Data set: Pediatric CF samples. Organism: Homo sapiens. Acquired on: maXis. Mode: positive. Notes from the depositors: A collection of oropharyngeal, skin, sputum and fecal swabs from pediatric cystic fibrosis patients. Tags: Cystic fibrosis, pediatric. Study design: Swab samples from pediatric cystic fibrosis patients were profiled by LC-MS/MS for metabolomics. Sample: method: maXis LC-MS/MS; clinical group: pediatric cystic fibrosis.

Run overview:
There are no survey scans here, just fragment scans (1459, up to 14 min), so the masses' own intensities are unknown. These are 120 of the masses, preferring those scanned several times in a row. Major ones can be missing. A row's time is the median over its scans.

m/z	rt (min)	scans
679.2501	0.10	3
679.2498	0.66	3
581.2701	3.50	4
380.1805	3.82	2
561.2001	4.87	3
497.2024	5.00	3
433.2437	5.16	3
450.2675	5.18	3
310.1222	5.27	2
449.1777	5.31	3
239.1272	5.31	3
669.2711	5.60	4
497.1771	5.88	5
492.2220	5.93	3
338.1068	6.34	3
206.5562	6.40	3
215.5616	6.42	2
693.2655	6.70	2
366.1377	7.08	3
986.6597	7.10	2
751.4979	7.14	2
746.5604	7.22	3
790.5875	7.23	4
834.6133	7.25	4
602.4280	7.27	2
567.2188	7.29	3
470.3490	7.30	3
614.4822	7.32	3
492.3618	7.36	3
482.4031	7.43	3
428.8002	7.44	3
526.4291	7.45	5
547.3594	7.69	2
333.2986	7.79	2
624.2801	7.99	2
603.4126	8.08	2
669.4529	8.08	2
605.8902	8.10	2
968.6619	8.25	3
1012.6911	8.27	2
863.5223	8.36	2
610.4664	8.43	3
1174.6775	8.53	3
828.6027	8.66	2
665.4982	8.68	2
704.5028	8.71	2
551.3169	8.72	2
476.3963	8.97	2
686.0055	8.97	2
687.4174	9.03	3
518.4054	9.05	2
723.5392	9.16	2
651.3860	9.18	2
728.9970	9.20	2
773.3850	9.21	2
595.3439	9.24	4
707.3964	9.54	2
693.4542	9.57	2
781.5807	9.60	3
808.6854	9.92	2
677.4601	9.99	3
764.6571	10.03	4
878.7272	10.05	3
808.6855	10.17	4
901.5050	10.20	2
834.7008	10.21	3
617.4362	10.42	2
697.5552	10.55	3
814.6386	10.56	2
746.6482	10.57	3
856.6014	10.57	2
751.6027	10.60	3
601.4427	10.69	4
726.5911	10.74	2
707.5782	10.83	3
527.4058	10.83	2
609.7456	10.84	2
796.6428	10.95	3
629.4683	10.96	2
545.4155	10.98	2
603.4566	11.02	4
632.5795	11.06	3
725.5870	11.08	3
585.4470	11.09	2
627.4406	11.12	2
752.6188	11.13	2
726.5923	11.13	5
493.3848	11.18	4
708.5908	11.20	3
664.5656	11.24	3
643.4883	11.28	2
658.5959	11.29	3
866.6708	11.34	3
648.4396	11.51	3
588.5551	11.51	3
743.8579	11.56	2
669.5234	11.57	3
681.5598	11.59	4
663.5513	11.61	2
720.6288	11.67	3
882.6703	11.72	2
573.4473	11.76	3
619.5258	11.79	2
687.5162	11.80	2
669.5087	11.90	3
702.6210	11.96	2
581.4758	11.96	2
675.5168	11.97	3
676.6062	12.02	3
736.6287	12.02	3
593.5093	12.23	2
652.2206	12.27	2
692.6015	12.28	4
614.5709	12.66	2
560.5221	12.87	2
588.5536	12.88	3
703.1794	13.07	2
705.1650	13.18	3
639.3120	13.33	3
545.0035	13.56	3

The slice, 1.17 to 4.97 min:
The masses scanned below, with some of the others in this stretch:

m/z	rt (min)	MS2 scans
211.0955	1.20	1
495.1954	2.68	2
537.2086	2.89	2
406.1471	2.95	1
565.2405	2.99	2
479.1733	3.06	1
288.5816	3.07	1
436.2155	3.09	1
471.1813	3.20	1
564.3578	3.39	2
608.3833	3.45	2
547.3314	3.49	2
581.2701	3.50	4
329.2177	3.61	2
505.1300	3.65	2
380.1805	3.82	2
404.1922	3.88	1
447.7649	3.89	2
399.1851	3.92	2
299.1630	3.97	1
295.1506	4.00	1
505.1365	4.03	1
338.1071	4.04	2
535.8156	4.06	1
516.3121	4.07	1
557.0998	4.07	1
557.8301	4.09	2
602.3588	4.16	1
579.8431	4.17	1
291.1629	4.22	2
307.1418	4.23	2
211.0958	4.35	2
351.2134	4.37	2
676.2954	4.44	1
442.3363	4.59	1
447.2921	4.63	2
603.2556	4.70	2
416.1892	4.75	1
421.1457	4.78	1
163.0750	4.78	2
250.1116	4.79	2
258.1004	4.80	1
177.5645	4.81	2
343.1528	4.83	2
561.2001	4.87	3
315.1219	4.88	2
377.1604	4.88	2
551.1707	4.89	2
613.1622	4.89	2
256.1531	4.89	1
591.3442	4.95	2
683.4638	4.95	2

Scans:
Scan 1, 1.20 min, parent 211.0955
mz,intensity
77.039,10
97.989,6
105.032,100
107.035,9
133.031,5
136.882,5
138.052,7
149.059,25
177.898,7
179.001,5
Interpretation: Best ion formula, uncertain: C11H15O4+. This spectrum alone may not be enough to confirm it.
Possible structures for C11H14O4 [M+H]+ (probability): 2-(2-Hydroxyethoxy)ethyl benzoate, O=C(OCCOCCO)c1ccccc1, p=0.53; none of these, p=0.47
Annotated peaks: 149.059 C9H9O2+ (loss of C2H6O2); 105.032 C7H5O+; 77.039 C6H5+

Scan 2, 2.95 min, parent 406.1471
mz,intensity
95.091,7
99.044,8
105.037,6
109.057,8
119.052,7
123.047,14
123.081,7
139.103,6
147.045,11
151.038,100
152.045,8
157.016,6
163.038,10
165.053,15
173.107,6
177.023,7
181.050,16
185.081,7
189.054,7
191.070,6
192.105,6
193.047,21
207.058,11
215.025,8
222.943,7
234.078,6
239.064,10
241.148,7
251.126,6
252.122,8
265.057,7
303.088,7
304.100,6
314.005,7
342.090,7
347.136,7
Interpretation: Small ions: 173.107 C11H13N2+, 152.045 C6H6N3O2+, 123.081 C8H11O+, 99.044 C5H7O2+. No formula scored well. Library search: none.

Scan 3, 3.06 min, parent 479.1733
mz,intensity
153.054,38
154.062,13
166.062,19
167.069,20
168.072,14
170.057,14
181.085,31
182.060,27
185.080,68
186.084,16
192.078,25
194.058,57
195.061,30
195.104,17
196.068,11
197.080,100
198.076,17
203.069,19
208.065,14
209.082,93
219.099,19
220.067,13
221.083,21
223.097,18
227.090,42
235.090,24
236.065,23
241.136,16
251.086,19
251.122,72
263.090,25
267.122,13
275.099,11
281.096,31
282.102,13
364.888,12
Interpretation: [M+H]+ of C20H30O13; a weak lead is Kelampayoside A, COc1cc(OC2OC(COC3OCC(O)(CO)C3O)C(O)C(O)C2O)cc(OC)c1OC or something close to it.

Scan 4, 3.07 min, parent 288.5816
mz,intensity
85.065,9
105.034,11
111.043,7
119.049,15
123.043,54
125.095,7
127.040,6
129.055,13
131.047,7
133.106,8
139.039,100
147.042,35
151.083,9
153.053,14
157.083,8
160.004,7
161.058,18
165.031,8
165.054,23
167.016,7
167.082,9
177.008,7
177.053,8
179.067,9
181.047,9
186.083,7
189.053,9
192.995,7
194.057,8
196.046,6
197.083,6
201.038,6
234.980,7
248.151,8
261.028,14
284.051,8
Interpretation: Small ions: 85.065 C5H9O+. No formula scored well. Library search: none.

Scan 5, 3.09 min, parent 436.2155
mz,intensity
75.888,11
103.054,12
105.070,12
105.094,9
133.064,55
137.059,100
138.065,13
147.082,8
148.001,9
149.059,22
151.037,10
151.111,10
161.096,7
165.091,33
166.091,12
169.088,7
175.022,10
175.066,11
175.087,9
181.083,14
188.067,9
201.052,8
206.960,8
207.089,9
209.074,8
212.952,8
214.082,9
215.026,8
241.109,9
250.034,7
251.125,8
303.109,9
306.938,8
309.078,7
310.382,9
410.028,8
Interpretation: Best ion formula, uncertain: C19H34NO10+.
Possible structures for C19H30O10 [M+NH4]+ (probability): COc1cc(CCCO)ccc1OC(CO)COC1OC(CO)C(O)C(O)C1O, p=0.38; none of these, p=0.62
Annotated peaks: 165.091 C10H13O2+; 161.096 C11H13O+; 151.111 C10H15O+; 149.059 C9H9O2+; 137.059 C8H9O2+; 133.064 C9H9O+; 105.070 C8H9+; 103.054 C8H7+

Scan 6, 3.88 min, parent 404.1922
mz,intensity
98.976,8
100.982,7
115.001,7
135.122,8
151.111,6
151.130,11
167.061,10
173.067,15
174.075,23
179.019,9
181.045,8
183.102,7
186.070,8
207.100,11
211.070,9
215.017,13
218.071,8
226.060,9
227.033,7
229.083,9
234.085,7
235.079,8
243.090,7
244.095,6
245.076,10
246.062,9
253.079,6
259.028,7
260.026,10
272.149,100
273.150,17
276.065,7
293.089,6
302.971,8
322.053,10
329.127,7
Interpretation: Ion C19H26N5O5+, likely [M+H]+ of C19H25N5O5; structure open. This scan alone may not settle the call.
Possible structures for C19H25N5O5 [M+H]+ (probability): CCCCCC(=O)Cc1cnc2c3ncn(C4OC(CO)C(O)C4O)c3ncn12 (in silico), p=0.20; none of these, p=0.80
Annotated peaks: 246.062 C10H8N5O3+; 243.090 C17H11N2+; 234.085 C11H12N3O3+; 227.033 C13H7O4+; 226.060 C12H8N3O2+; 218.071 C14H8N3+; 211.070 C9H11N2O4+; 207.100 C12H15O3+; 174.075 C7H12NO4+; 173.067 C5H9N4O3+; 167.061 C11H7N2+; 151.111 C10H15O+

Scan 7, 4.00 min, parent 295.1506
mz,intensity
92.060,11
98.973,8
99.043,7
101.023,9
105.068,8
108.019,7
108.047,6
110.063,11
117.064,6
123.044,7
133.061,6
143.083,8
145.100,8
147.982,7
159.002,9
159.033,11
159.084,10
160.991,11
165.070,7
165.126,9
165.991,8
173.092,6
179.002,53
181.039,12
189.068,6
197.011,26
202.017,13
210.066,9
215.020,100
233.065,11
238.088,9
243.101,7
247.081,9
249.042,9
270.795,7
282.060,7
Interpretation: Small ions: 145.100 C11H13+, 108.019 C4H2N3O+, 101.023 C4H5O3+. No formula scored well. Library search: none.

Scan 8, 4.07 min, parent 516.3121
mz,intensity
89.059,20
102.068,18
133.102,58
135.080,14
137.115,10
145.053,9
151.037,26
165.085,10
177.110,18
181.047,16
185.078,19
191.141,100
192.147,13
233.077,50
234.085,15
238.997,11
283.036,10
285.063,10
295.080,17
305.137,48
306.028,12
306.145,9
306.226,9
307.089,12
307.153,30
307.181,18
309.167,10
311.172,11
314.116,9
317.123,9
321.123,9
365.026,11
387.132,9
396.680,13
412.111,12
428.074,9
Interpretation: Small ions: 135.080 C9H11O+, 89.059 C4H9O2+. Commonly read as 89.059 (polyethylene glycol unit), though other structures fit. No formula scored well. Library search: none.

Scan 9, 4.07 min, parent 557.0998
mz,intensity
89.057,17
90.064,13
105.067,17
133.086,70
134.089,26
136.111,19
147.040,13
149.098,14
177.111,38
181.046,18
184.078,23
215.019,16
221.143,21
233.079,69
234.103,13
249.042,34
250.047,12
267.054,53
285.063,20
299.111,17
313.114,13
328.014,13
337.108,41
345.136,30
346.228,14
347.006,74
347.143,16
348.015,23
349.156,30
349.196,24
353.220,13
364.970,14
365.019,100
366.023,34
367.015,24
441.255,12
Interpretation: Small ions: 136.111 C9H14N+, 133.086 C6H13O3+. Commonly read as 133.086 (polyethylene glycol unit), though other structures fit. No formula scored well. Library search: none.

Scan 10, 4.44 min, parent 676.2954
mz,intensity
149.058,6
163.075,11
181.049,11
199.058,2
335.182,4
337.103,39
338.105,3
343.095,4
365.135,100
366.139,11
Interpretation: Best ion formula, uncertain: C34H46NO13+. Another ion of the same compound would help confirm this.

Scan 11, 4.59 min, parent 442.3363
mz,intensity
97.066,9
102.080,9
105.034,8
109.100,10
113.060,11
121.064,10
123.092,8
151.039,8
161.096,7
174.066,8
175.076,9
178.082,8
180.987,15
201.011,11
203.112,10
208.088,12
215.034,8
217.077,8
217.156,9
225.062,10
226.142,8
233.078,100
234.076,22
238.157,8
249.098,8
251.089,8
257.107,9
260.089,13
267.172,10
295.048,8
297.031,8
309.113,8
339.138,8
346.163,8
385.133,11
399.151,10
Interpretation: Small ions: 123.092 C7H11N2+, 113.060 C6H9O2+, 109.100 C8H13+. No formula scored well. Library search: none.

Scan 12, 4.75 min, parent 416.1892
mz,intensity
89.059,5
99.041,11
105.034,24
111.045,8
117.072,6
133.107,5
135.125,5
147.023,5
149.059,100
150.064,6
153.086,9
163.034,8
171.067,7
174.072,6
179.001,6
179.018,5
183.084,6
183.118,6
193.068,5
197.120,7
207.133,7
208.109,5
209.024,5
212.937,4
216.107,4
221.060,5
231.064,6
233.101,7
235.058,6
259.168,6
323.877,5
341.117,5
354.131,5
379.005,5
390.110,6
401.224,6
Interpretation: Best ion formula, uncertain: C19H30NO9+. This scan alone may not settle the call.
Possible structures for C19H26O9 [M+NH4]+ (probability): O=C(O)CCC(=O)OCCOCCOCCOCCOC(=O)c1ccccc1 (in silico), p=0.10; none of these, p=0.90
Annotated peaks: 259.168 C17H23O2+; 233.101 C10H17O6+; 221.060 C15H9O2+; 179.018 C5H7O7+; 149.059 C9H9O2+; 105.034 C7H5O+; 89.059 C4H9O2+

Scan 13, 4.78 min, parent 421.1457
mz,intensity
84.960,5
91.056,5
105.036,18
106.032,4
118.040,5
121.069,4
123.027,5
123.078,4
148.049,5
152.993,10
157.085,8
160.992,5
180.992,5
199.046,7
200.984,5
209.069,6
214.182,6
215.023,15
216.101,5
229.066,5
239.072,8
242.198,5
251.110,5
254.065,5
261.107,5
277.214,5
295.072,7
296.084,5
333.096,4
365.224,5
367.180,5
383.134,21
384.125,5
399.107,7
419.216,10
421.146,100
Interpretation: Best ion formula, uncertain: C19H26NaO9+. Another ion of the same compound would help confirm this.

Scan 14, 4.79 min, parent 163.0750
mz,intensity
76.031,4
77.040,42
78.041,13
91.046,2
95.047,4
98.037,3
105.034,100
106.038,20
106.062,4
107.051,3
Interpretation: Ion C10H11O2+, likely [M+H]+ of C10H10O2; structure open. This scan alone may not settle the call.
Possible structures for C10H10O2 [M+H]+ (probability): Benzoylacetone, CC(=O)CC(=O)c1ccccc1, p=0.35; cyclopropyl benzoate, O=C(OC1CC1)c1ccccc1, p=0.18; Allyl benzoate, C=CCOC(=O)c1ccccc1, p=0.04; none of these, p=0.43
Annotated peaks: 105.034 C7H5O+ (loss of C3H6O)

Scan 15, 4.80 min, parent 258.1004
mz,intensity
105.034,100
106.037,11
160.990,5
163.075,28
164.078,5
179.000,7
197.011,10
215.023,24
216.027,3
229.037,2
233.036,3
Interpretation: Probably not a sample metabolite as such: calcium adduct ion, CaC10H20NO4+.

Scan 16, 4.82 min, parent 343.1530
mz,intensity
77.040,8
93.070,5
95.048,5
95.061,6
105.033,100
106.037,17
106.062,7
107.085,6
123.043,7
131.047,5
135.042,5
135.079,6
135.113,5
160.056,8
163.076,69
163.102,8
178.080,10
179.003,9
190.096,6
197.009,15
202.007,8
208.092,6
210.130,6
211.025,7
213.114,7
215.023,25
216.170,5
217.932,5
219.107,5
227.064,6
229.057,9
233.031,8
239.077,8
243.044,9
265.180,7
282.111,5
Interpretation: Tentatively Di(propylene glycol) dibenzoate, CC(COCC(C)OC(=O)c1ccccc1)OC(=O)c1ccccc1 (C20H22O5, [M+H]+).

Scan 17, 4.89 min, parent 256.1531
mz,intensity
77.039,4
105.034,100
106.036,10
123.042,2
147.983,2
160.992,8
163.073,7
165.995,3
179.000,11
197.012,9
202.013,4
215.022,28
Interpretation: Ion C13H22NO4+, likely [M+NH4]+ of C13H18O4; structure open. Class: Benzene and substituted derivatives.
Annotated peaks: 105.034 C7H5O+; 77.039 C6H5+

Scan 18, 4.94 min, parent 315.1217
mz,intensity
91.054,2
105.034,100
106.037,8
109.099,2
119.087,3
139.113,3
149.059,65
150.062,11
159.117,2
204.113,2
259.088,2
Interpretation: Composition C18H19O5+; not identified further. This scan alone may not settle the call.

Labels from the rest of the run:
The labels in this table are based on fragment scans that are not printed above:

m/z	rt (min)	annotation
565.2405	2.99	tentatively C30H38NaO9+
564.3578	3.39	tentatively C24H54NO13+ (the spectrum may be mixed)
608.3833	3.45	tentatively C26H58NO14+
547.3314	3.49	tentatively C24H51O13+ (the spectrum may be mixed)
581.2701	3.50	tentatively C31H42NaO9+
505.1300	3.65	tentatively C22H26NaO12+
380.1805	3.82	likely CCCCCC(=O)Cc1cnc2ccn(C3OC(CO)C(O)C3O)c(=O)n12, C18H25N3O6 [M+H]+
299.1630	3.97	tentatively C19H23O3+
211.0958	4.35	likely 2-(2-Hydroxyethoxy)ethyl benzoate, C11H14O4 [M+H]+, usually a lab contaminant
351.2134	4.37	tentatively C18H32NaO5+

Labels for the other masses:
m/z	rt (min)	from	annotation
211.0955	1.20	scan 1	tentatively C11H15O4+
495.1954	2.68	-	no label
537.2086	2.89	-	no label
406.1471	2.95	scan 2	no label
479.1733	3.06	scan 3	tentatively Kelampayoside A or an isomer, C20H30O13 [M+H]+
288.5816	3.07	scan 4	no label
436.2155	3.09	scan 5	tentatively C19H34NO10+
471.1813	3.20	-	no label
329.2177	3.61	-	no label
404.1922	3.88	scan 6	probably C19H25N5O5 [M+H]+
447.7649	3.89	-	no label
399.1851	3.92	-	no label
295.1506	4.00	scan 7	no label
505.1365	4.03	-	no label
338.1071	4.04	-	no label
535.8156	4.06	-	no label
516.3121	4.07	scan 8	no label
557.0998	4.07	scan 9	no label
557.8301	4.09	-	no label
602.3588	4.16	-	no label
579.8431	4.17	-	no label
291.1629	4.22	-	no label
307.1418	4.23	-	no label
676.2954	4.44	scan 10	tentatively C34H46NO13+
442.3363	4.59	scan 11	no label
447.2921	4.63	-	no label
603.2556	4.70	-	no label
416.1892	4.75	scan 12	tentatively C19H30NO9+
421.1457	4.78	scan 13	tentatively C19H26NaO9+
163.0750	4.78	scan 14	probably C10H10O2 [M+H]+
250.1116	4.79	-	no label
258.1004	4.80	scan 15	probably a calcium adduct ion
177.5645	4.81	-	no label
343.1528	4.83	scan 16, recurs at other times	tentatively Di(propylene glycol) dibenzoate, C20H22O5 [M+H]+, usually a lab contaminant (perhaps background, or a peak's tail)
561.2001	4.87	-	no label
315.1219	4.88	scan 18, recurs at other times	probably C18H19O5+ (perhaps background, or a peak's tail)
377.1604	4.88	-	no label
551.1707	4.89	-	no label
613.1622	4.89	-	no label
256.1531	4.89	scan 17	probably C13H18O4 [M+NH4]+
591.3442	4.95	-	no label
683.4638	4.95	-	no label